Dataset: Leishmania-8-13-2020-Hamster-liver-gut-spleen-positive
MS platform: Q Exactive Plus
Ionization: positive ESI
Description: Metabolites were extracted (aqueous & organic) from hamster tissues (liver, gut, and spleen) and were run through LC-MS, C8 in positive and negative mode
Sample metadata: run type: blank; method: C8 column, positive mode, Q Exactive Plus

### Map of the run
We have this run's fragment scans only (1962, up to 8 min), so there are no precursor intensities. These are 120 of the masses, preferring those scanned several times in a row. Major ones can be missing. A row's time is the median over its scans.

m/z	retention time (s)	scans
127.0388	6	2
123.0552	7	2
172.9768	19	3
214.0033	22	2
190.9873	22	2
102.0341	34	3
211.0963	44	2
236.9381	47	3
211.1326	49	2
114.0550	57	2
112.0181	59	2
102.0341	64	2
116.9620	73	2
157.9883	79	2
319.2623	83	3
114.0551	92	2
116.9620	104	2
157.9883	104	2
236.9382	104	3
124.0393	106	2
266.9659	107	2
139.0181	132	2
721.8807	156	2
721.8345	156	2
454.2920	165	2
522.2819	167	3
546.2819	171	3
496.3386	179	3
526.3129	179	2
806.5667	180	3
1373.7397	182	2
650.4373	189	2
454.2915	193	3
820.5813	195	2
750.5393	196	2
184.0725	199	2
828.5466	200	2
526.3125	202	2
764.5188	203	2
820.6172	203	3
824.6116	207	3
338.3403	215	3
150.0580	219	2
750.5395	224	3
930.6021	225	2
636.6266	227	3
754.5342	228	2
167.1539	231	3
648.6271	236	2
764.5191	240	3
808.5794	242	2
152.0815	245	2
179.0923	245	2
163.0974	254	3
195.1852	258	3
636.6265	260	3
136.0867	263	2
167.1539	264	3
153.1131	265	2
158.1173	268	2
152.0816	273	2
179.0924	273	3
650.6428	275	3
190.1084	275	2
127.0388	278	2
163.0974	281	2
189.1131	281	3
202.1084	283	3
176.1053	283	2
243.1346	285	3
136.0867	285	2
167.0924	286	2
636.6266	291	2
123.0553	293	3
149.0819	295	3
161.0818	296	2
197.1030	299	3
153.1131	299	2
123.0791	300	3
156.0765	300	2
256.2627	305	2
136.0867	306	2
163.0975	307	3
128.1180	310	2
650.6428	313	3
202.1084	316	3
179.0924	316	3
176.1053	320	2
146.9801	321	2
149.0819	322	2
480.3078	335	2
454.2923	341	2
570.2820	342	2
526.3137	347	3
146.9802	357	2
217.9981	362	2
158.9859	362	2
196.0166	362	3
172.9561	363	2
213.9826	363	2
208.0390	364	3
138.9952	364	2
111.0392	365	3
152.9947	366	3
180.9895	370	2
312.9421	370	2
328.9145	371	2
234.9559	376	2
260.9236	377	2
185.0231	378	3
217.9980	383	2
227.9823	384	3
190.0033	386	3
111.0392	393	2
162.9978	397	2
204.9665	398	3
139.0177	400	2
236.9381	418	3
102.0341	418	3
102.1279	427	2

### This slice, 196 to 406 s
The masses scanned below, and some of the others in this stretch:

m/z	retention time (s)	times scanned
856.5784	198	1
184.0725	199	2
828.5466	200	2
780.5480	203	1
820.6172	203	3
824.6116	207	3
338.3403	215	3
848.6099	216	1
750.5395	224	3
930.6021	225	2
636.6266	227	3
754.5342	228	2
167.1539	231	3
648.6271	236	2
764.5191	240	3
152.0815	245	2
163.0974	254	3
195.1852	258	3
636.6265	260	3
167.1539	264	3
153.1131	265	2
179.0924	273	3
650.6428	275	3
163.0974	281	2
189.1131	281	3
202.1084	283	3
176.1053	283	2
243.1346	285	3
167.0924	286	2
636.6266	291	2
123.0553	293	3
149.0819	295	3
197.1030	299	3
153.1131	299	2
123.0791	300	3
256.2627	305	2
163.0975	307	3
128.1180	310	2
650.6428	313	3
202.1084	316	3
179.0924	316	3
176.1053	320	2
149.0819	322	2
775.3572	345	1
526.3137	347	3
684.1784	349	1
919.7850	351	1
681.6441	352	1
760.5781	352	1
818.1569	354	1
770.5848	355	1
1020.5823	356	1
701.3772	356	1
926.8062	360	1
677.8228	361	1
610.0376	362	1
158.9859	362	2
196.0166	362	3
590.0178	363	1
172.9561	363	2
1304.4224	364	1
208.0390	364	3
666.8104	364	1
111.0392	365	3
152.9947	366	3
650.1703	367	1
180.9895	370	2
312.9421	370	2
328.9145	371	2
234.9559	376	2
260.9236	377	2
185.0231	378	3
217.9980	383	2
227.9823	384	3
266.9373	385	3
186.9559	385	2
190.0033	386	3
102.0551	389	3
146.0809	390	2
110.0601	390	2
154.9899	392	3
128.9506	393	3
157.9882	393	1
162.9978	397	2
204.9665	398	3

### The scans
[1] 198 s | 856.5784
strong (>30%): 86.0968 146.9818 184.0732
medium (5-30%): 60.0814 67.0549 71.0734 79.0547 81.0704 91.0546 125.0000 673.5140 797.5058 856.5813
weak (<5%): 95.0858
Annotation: Ion formula C48H84NNaO8P+; adduct and structure open. Likely class: Glycerophospholipids.
Peak assignments:
  60.0814 = C3H10N+
  67.0549 = C5H7+
  79.0547 = C6H7+
  81.0704 = C6H9+
  86.0968 = C5H12N+
  91.0546 = C7H7+
  95.0858 = C7H11+
  146.9818 = C2H5NaO4P+
  856.5813 = C48H84NNaO8P+ precursor

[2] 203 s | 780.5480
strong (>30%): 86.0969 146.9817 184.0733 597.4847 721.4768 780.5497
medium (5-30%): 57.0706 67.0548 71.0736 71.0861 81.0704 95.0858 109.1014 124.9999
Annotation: Ion formula C42H80NNaO8P+; adduct and structure open. Likely class: Glycerophospholipids.
Peak assignments:
  57.0706 = C4H9+
  67.0548 = C5H7+
  71.0861 = C5H11+
  81.0704 = C6H9+
  86.0969 = C5H12N+
  95.0858 = C7H11+
  109.1014 = C8H13+
  146.9817 = C2H5NaO4P+
  721.4768 = C39H71NaO8P+ loss of C3H9N
  780.5497 = C42H80NNaO8P+ precursor

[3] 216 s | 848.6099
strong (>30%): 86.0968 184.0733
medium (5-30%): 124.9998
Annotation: Ion formula C49H87NO8P+; adduct and structure open.
Peak assignments:
  86.0968 = C5H12N+
  124.9998 = C2H6O4P+
  184.0733 = C5H15NO4P+

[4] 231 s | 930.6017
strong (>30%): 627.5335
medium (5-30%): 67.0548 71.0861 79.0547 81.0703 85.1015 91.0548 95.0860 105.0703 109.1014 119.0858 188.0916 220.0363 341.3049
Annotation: Ion C49H89NO13P+, likely [M+H]+ of C49H88NO13P; structure open.
Peak assignments:
  67.0548 = C5H7+
  71.0861 = C5H11+
  79.0547 = C6H7+
  81.0703 = C6H9+
  85.1015 = C6H13+
  91.0548 = C7H7+
  95.0860 = C7H11+
  105.0703 = C8H9+
  109.1014 = C8H13+
  119.0858 = C9H11+
  188.0916 = C8H14NO4+
  220.0363 = C7H11NO5P+
  341.3049 = C21H41O3+
  627.5335 = C41H71O4+
Structure candidates for C49H88NO13P [M+H]+, most likely first:
  CCCCCC=CCC=CCC=CCC=CCCCC(=O)OC(COC(=O)CCCCCCCCCCCCCCCCC)COP(=O)(O)OCCNCC1(O)OCC(O)C(O)C1O, p=0.48
  not listed, p=0.52

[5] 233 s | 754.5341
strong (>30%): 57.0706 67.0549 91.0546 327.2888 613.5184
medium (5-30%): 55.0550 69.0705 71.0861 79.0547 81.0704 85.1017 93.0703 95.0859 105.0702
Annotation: Ion formula C42H77NO8P+; adduct and structure open.
Peak assignments:
  55.0550 = C4H7+
  57.0706 = C4H9+
  67.0549 = C5H7+
  69.0705 = C5H9+
  71.0861 = C5H11+
  79.0547 = C6H7+
  81.0704 = C6H9+
  85.1017 = C6H13+
  91.0546 = C7H7+
  93.0703 = C7H9+
  95.0859 = C7H11+
  105.0702 = C8H9+
  327.2888 = C20H39O3+
  613.5184 = C40H69O4+ loss of C2H8NO4P

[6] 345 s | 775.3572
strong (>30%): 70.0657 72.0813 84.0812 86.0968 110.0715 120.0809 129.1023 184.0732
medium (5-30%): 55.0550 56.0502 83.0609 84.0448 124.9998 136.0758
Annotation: By mass alone: 120.0809 C8H10N+, 110.0715 C5H8N3+, 86.0968 C5H12N+, 84.0812 C5H10N+, 84.0448 C4H6NO+, 83.0609 C4H7N2+, 72.0813 C4H10N+, 70.0657 C4H8N+, 56.0502 C3H6N+, 55.0550 C4H7+. Often a marker: 120.0809 (phenylalanine immonium), 110.0715 (histidine immonium), 84.0812 (lysine or pipecolate immonium); isomers are possible. No formula scored well. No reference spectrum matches.

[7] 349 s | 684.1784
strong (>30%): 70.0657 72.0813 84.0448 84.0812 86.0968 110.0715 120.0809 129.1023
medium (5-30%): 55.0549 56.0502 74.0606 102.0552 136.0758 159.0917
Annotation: By mass alone: 159.0917 C10H11N2+, 120.0809 C8H10N+, 110.0715 C5H8N3+, 102.0552 C4H8NO2+, 86.0968 C5H12N+, 84.0812 C5H10N+, 84.0448 C4H6NO+, 74.0606 C3H8NO+, 72.0813 C4H10N+, 70.0657 C4H8N+, 56.0502 C3H6N+, 55.0549 C4H7+. Often a marker: 120.0809 (phenylalanine immonium), 110.0715 (histidine immonium), 84.0812 (lysine or pipecolate immonium); isomers are possible. No formula scored well. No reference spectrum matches.

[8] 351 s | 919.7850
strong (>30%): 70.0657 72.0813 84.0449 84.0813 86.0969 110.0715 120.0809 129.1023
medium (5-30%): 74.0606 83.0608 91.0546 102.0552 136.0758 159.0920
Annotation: By mass alone: 159.0920 C10H11N2+, 120.0809 C8H10N+, 110.0715 C5H8N3+, 102.0552 C4H8NO2+, 91.0546 C7H7+, 86.0969 C5H12N+, 84.0813 C5H10N+, 84.0449 C4H6NO+, 83.0608 C4H7N2+, 74.0606 C3H8NO+, 72.0813 C4H10N+, 70.0657 C4H8N+. Often a marker: 120.0809 (phenylalanine immonium), 110.0715 (histidine immonium), 84.0813 (lysine or pipecolate immonium); isomers are possible. No formula scored well. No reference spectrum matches.

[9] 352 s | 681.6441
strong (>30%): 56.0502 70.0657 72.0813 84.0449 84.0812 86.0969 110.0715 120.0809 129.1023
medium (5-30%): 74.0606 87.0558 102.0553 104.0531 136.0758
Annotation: By mass alone: 120.0809 C8H10N+, 110.0715 C5H8N3+, 102.0553 C4H8NO2+, 87.0558 C3H7N2O+, 86.0969 C5H12N+, 84.0812 C5H10N+, 84.0449 C4H6NO+, 74.0606 C3H8NO+, 72.0813 C4H10N+, 70.0657 C4H8N+, 56.0502 C3H6N+. Often a marker: 120.0809 (phenylalanine immonium), 110.0715 (histidine immonium), 84.0812 (lysine or pipecolate immonium); isomers are possible. No formula scored well. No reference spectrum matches.

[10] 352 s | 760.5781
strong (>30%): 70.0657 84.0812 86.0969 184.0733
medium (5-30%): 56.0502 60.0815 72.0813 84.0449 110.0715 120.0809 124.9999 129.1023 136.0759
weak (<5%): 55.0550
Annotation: Ion formula C42H83NO8P+; adduct and structure open. Likely class: Glycerophospholipids.
Peak assignments:
  55.0550 = C4H7+
  56.0502 = C3H6N+
  60.0815 = C3H10N+
  70.0657 = C4H8N+
  72.0813 = C4H10N+
  84.0449 = C4H6NO+
  84.0812 = C5H10N+
  86.0969 = C5H12N+
  120.0809 = C8H10N+
  124.9999 = C2H6O4P+
  136.0759 = C8H10NO+
  184.0733 = C5H15NO4P+

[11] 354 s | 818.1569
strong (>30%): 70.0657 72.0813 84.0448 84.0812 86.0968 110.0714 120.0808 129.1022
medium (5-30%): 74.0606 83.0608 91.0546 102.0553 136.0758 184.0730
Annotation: By mass alone: 120.0808 C8H10N+, 110.0714 C5H8N3+, 102.0553 C4H8NO2+, 91.0546 C7H7+, 86.0968 C5H12N+, 84.0812 C5H10N+, 84.0448 C4H6NO+, 83.0608 C4H7N2+, 74.0606 C3H8NO+, 72.0813 C4H10N+, 70.0657 C4H8N+. Often a marker: 120.0808 (phenylalanine immonium), 110.0714 (histidine immonium), 84.0812 (lysine or pipecolate immonium); isomers are possible. No formula scored well. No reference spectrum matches.

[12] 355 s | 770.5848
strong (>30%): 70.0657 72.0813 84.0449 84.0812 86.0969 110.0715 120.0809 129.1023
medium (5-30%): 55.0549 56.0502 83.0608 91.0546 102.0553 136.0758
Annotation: By mass alone: 120.0809 C8H10N+, 110.0715 C5H8N3+, 102.0553 C4H8NO2+, 91.0546 C7H7+, 86.0969 C5H12N+, 84.0812 C5H10N+, 84.0449 C4H6NO+, 83.0608 C4H7N2+, 72.0813 C4H10N+, 70.0657 C4H8N+, 56.0502 C3H6N+, 55.0549 C4H7+. Often a marker: 120.0809 (phenylalanine immonium), 110.0715 (histidine immonium), 84.0812 (lysine or pipecolate immonium); isomers are possible. No formula scored well. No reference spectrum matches.

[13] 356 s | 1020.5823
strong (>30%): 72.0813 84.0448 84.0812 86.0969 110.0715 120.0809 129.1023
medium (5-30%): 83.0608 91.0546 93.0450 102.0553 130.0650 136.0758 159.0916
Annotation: By mass alone: 159.0916 C10H11N2+, 130.0650 C9H8N+, 120.0809 C8H10N+, 110.0715 C5H8N3+, 102.0553 C4H8NO2+, 93.0450 C5H5N2+, 91.0546 C7H7+, 86.0969 C5H12N+, 84.0812 C5H10N+, 84.0448 C4H6NO+, 83.0608 C4H7N2+, 72.0813 C4H10N+. Often a marker: 120.0809 (phenylalanine immonium), 110.0715 (histidine immonium), 86.0969 (leucine or isoleucine immonium); isomers are possible. No formula scored well. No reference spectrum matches.

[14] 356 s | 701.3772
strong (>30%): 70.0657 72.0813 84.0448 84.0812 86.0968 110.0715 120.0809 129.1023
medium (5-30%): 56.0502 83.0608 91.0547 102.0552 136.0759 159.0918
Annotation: By mass alone: 159.0918 C10H11N2+, 120.0809 C8H10N+, 110.0715 C5H8N3+, 102.0552 C4H8NO2+, 91.0547 C7H7+, 86.0968 C5H12N+, 84.0812 C5H10N+, 84.0448 C4H6NO+, 83.0608 C4H7N2+, 72.0813 C4H10N+, 70.0657 C4H8N+, 56.0502 C3H6N+. Often a marker: 120.0809 (phenylalanine immonium), 110.0715 (histidine immonium), 86.0968 (leucine or isoleucine immonium); isomers are possible. No formula scored well. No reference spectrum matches.

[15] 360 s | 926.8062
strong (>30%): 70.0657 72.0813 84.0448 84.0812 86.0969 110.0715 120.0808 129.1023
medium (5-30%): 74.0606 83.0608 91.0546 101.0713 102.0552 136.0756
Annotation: By mass alone: 120.0808 C8H10N+, 110.0715 C5H8N3+, 102.0552 C4H8NO2+, 101.0713 C4H9N2O+, 91.0546 C7H7+, 86.0969 C5H12N+, 84.0812 C5H10N+, 84.0448 C4H6NO+, 83.0608 C4H7N2+, 74.0606 C3H8NO+, 72.0813 C4H10N+, 70.0657 C4H8N+. Often a marker: 120.0808 (phenylalanine immonium), 110.0715 (histidine immonium), 86.0969 (leucine or isoleucine immonium); isomers are possible. No formula scored well. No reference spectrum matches.

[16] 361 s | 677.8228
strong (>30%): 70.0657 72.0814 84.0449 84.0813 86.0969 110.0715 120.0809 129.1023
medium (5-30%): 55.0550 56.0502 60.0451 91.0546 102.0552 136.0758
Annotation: By mass alone: 120.0809 C8H10N+, 110.0715 C5H8N3+, 102.0552 C4H8NO2+, 91.0546 C7H7+, 86.0969 C5H12N+, 84.0813 C5H10N+, 84.0449 C4H6NO+, 72.0814 C4H10N+, 70.0657 C4H8N+, 60.0451 C2H6NO+, 56.0502 C3H6N+, 55.0550 C4H7+. Often a marker: 120.0809 (phenylalanine immonium), 110.0715 (histidine immonium), 86.0969 (leucine or isoleucine immonium); isomers are possible. No formula scored well. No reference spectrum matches.

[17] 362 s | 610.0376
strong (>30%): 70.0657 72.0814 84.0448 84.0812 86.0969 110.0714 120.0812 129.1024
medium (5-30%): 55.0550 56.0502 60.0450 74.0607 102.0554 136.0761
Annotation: By mass alone: 136.0761 C8H10NO+, 120.0812 C8H10N+, 110.0714 C5H8N3+, 102.0554 C4H8NO2+, 86.0969 C5H12N+, 84.0812 C5H10N+, 84.0448 C4H6NO+, 74.0607 C3H8NO+, 72.0814 C4H10N+, 70.0657 C4H8N+, 60.0450 C2H6NO+, 56.0502 C3H6N+, 55.0550 C4H7+. Often a marker: 136.0761 (tyrosine immonium), 120.0812 (phenylalanine immonium), 110.0714 (histidine immonium); isomers are possible. No formula scored well. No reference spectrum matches.

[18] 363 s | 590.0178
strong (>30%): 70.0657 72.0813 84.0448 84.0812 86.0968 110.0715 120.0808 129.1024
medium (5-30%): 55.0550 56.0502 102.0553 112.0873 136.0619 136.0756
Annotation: By mass alone: 120.0808 C8H10N+, 110.0715 C5H8N3+, 102.0553 C4H8NO2+, 86.0968 C5H12N+, 84.0812 C5H10N+, 84.0448 C4H6NO+, 72.0813 C4H10N+, 70.0657 C4H8N+, 56.0502 C3H6N+, 55.0550 C4H7+. Often a marker: 120.0808 (phenylalanine immonium), 110.0715 (histidine immonium), 86.0968 (leucine or isoleucine immonium); isomers are possible. No formula scored well. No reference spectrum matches.

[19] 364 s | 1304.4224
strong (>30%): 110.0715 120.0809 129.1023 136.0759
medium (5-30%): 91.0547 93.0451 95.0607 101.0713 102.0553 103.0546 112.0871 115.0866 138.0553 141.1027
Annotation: By mass alone: 141.1027 C7H13N2O+, 120.0809 C8H10N+, 115.0866 C5H11N2O+, 112.0871 C5H10N3+, 110.0715 C5H8N3+, 103.0546 C8H7+, 102.0553 C4H8NO2+, 101.0713 C4H9N2O+, 95.0607 C5H7N2+, 93.0451 C5H5N2+, 91.0547 C7H7+. Often a marker: 120.0809 (phenylalanine immonium), 110.0715 (histidine immonium), 91.0547 (benzyl or tropylium); isomers are possible. No formula scored well. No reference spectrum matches.

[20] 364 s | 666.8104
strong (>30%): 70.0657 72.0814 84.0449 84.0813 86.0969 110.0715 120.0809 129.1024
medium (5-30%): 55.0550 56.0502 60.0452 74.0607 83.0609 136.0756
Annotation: By mass alone: 120.0809 C8H10N+, 110.0715 C5H8N3+, 86.0969 C5H12N+, 84.0813 C5H10N+, 84.0449 C4H6NO+, 83.0609 C4H7N2+, 74.0607 C3H8NO+, 72.0814 C4H10N+, 70.0657 C4H8N+, 60.0452 C2H6NO+, 56.0502 C3H6N+, 55.0550 C4H7+. Often a marker: 120.0809 (phenylalanine immonium), 110.0715 (histidine immonium), 86.0969 (leucine or isoleucine immonium); isomers are possible. No formula scored well. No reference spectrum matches.

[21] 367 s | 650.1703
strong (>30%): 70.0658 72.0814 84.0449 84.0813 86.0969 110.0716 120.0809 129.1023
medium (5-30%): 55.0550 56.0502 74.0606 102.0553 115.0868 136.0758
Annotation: By mass alone: 120.0809 C8H10N+, 115.0868 C5H11N2O+, 110.0716 C5H8N3+, 102.0553 C4H8NO2+, 86.0969 C5H12N+, 84.0813 C5H10N+, 84.0449 C4H6NO+, 74.0606 C3H8NO+, 72.0814 C4H10N+, 70.0658 C4H8N+, 56.0502 C3H6N+, 55.0550 C4H7+. Often a marker: 120.0809 (phenylalanine immonium), 110.0716 (histidine immonium), 86.0969 (leucine or isoleucine immonium); isomers are possible. No formula scored well. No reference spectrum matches.

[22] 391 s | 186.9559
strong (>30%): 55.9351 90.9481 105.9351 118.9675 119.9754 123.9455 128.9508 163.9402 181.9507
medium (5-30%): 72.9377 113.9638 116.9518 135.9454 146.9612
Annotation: Reads as inorganic or metal-containing ion.

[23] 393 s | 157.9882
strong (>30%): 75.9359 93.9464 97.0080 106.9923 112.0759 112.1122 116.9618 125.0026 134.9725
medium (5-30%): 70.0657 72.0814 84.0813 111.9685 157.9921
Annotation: No formula scored well. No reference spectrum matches.

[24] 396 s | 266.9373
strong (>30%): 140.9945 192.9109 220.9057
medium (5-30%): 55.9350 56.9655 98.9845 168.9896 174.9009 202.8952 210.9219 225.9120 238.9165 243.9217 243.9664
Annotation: Reads as inorganic or metal-containing ion.

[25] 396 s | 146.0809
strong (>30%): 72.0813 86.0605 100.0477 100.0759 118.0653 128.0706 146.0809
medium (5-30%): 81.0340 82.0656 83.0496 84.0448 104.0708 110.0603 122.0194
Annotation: Tentative composition C6H12NO3+.
Peak assignments:
  72.0813 = C4H10N+ loss of C2H2O3
  81.0340 = C5H5O+
  82.0656 = C5H8N+ loss of CH2O2 + H2O
  83.0496 = C5H7O+ loss of CH5NO2
  84.0448 = C4H6NO+ loss of C2H6O2
  86.0605 = C4H8NO+ loss of C2H4O2
  100.0759 = C5H10NO+ loss of CH2O2
  104.0708 = C4H10NO2+ loss of C2H2O
  110.0603 = C6H8NO+ loss of 2 H2O
  128.0706 = C6H10NO2+ loss of H2O
  146.0809 = C6H12NO3+ precursor

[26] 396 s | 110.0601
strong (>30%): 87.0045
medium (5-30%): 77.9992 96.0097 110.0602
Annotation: Tentative composition C6H8NO+. Much of the strong signal is not assigned to this ion.

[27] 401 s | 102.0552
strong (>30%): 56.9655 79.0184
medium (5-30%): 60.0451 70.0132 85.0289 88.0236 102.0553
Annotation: Tentative composition C4H8NO2+. Much of the strong signal is not assigned to this ion.

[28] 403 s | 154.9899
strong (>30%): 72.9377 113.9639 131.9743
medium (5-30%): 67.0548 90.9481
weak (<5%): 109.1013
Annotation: Reads as inorganic or metal-containing ion.

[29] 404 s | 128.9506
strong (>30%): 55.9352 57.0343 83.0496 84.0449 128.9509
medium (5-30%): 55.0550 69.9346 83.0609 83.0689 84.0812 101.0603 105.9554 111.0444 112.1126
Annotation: No formula scored well. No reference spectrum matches.

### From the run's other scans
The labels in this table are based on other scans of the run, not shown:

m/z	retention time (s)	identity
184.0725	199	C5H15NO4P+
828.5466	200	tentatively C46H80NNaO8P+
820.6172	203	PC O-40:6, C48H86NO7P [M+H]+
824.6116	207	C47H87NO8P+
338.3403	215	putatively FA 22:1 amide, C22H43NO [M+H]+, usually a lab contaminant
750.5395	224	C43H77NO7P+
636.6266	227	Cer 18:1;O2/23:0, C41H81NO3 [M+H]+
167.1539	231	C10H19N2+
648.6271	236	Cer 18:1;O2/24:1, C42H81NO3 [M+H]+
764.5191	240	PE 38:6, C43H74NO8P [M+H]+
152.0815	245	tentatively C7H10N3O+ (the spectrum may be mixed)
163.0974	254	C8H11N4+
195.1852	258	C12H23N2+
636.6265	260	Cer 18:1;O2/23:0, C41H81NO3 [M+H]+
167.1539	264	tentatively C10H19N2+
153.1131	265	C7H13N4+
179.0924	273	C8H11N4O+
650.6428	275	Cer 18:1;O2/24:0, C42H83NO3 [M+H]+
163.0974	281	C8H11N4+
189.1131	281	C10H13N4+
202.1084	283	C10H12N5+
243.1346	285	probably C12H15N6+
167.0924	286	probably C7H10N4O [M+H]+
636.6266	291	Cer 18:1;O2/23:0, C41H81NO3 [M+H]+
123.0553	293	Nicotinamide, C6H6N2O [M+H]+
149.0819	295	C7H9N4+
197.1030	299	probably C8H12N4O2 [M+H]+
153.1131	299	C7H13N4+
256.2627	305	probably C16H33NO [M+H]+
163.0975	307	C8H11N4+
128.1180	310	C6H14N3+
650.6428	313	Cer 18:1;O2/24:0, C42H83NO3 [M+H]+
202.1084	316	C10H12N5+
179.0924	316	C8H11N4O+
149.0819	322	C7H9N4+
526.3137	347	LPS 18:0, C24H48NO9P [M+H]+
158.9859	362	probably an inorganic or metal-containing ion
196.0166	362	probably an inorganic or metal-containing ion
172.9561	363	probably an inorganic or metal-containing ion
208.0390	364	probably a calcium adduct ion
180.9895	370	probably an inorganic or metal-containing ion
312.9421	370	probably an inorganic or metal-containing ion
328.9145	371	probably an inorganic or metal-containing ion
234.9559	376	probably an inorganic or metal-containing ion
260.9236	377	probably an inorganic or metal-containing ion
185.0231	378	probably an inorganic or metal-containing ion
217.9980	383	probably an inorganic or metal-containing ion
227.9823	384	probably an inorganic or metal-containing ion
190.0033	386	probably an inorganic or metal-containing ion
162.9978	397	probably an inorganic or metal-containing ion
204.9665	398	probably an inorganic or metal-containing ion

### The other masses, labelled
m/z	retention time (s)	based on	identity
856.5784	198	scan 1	C48H84NNaO8P+
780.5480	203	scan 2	C42H80NNaO8P+
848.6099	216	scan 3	C49H87NO8P+
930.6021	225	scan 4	probably C49H88NO13P [M+H]+
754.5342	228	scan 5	C42H77NO8P+
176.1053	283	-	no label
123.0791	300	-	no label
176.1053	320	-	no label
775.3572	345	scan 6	no label
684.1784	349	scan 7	no label
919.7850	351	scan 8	no label
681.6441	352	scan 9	no label
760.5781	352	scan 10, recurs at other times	C42H83NO8P+ (perhaps background, or a peak's tail)
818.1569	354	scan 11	no label
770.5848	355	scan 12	no label
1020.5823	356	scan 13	no label
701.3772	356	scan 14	no label
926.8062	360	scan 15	no label
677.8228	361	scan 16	no label
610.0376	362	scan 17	no label
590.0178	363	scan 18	no label
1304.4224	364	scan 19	no label
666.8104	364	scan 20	no label
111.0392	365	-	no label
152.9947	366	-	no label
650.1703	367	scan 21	no label
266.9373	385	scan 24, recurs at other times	probably an inorganic or metal-containing ion (perhaps background, or a peak's tail)
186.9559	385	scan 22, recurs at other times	probably an inorganic or metal-containing ion (perhaps background, or a peak's tail)
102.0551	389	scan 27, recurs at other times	tentatively C4H8NO2+ (the spectrum may be mixed) (perhaps background, or a peak's tail)
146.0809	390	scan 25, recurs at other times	tentatively C6H12NO3+ (perhaps background, or a peak's tail)
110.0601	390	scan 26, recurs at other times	tentatively C6H8NO+ (the spectrum may be mixed) (perhaps background, or a peak's tail)
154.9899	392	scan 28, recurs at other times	probably an inorganic or metal-containing ion (perhaps background, or a peak's tail)
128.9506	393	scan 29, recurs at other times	no label (perhaps background, or a peak's tail)
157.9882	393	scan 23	no label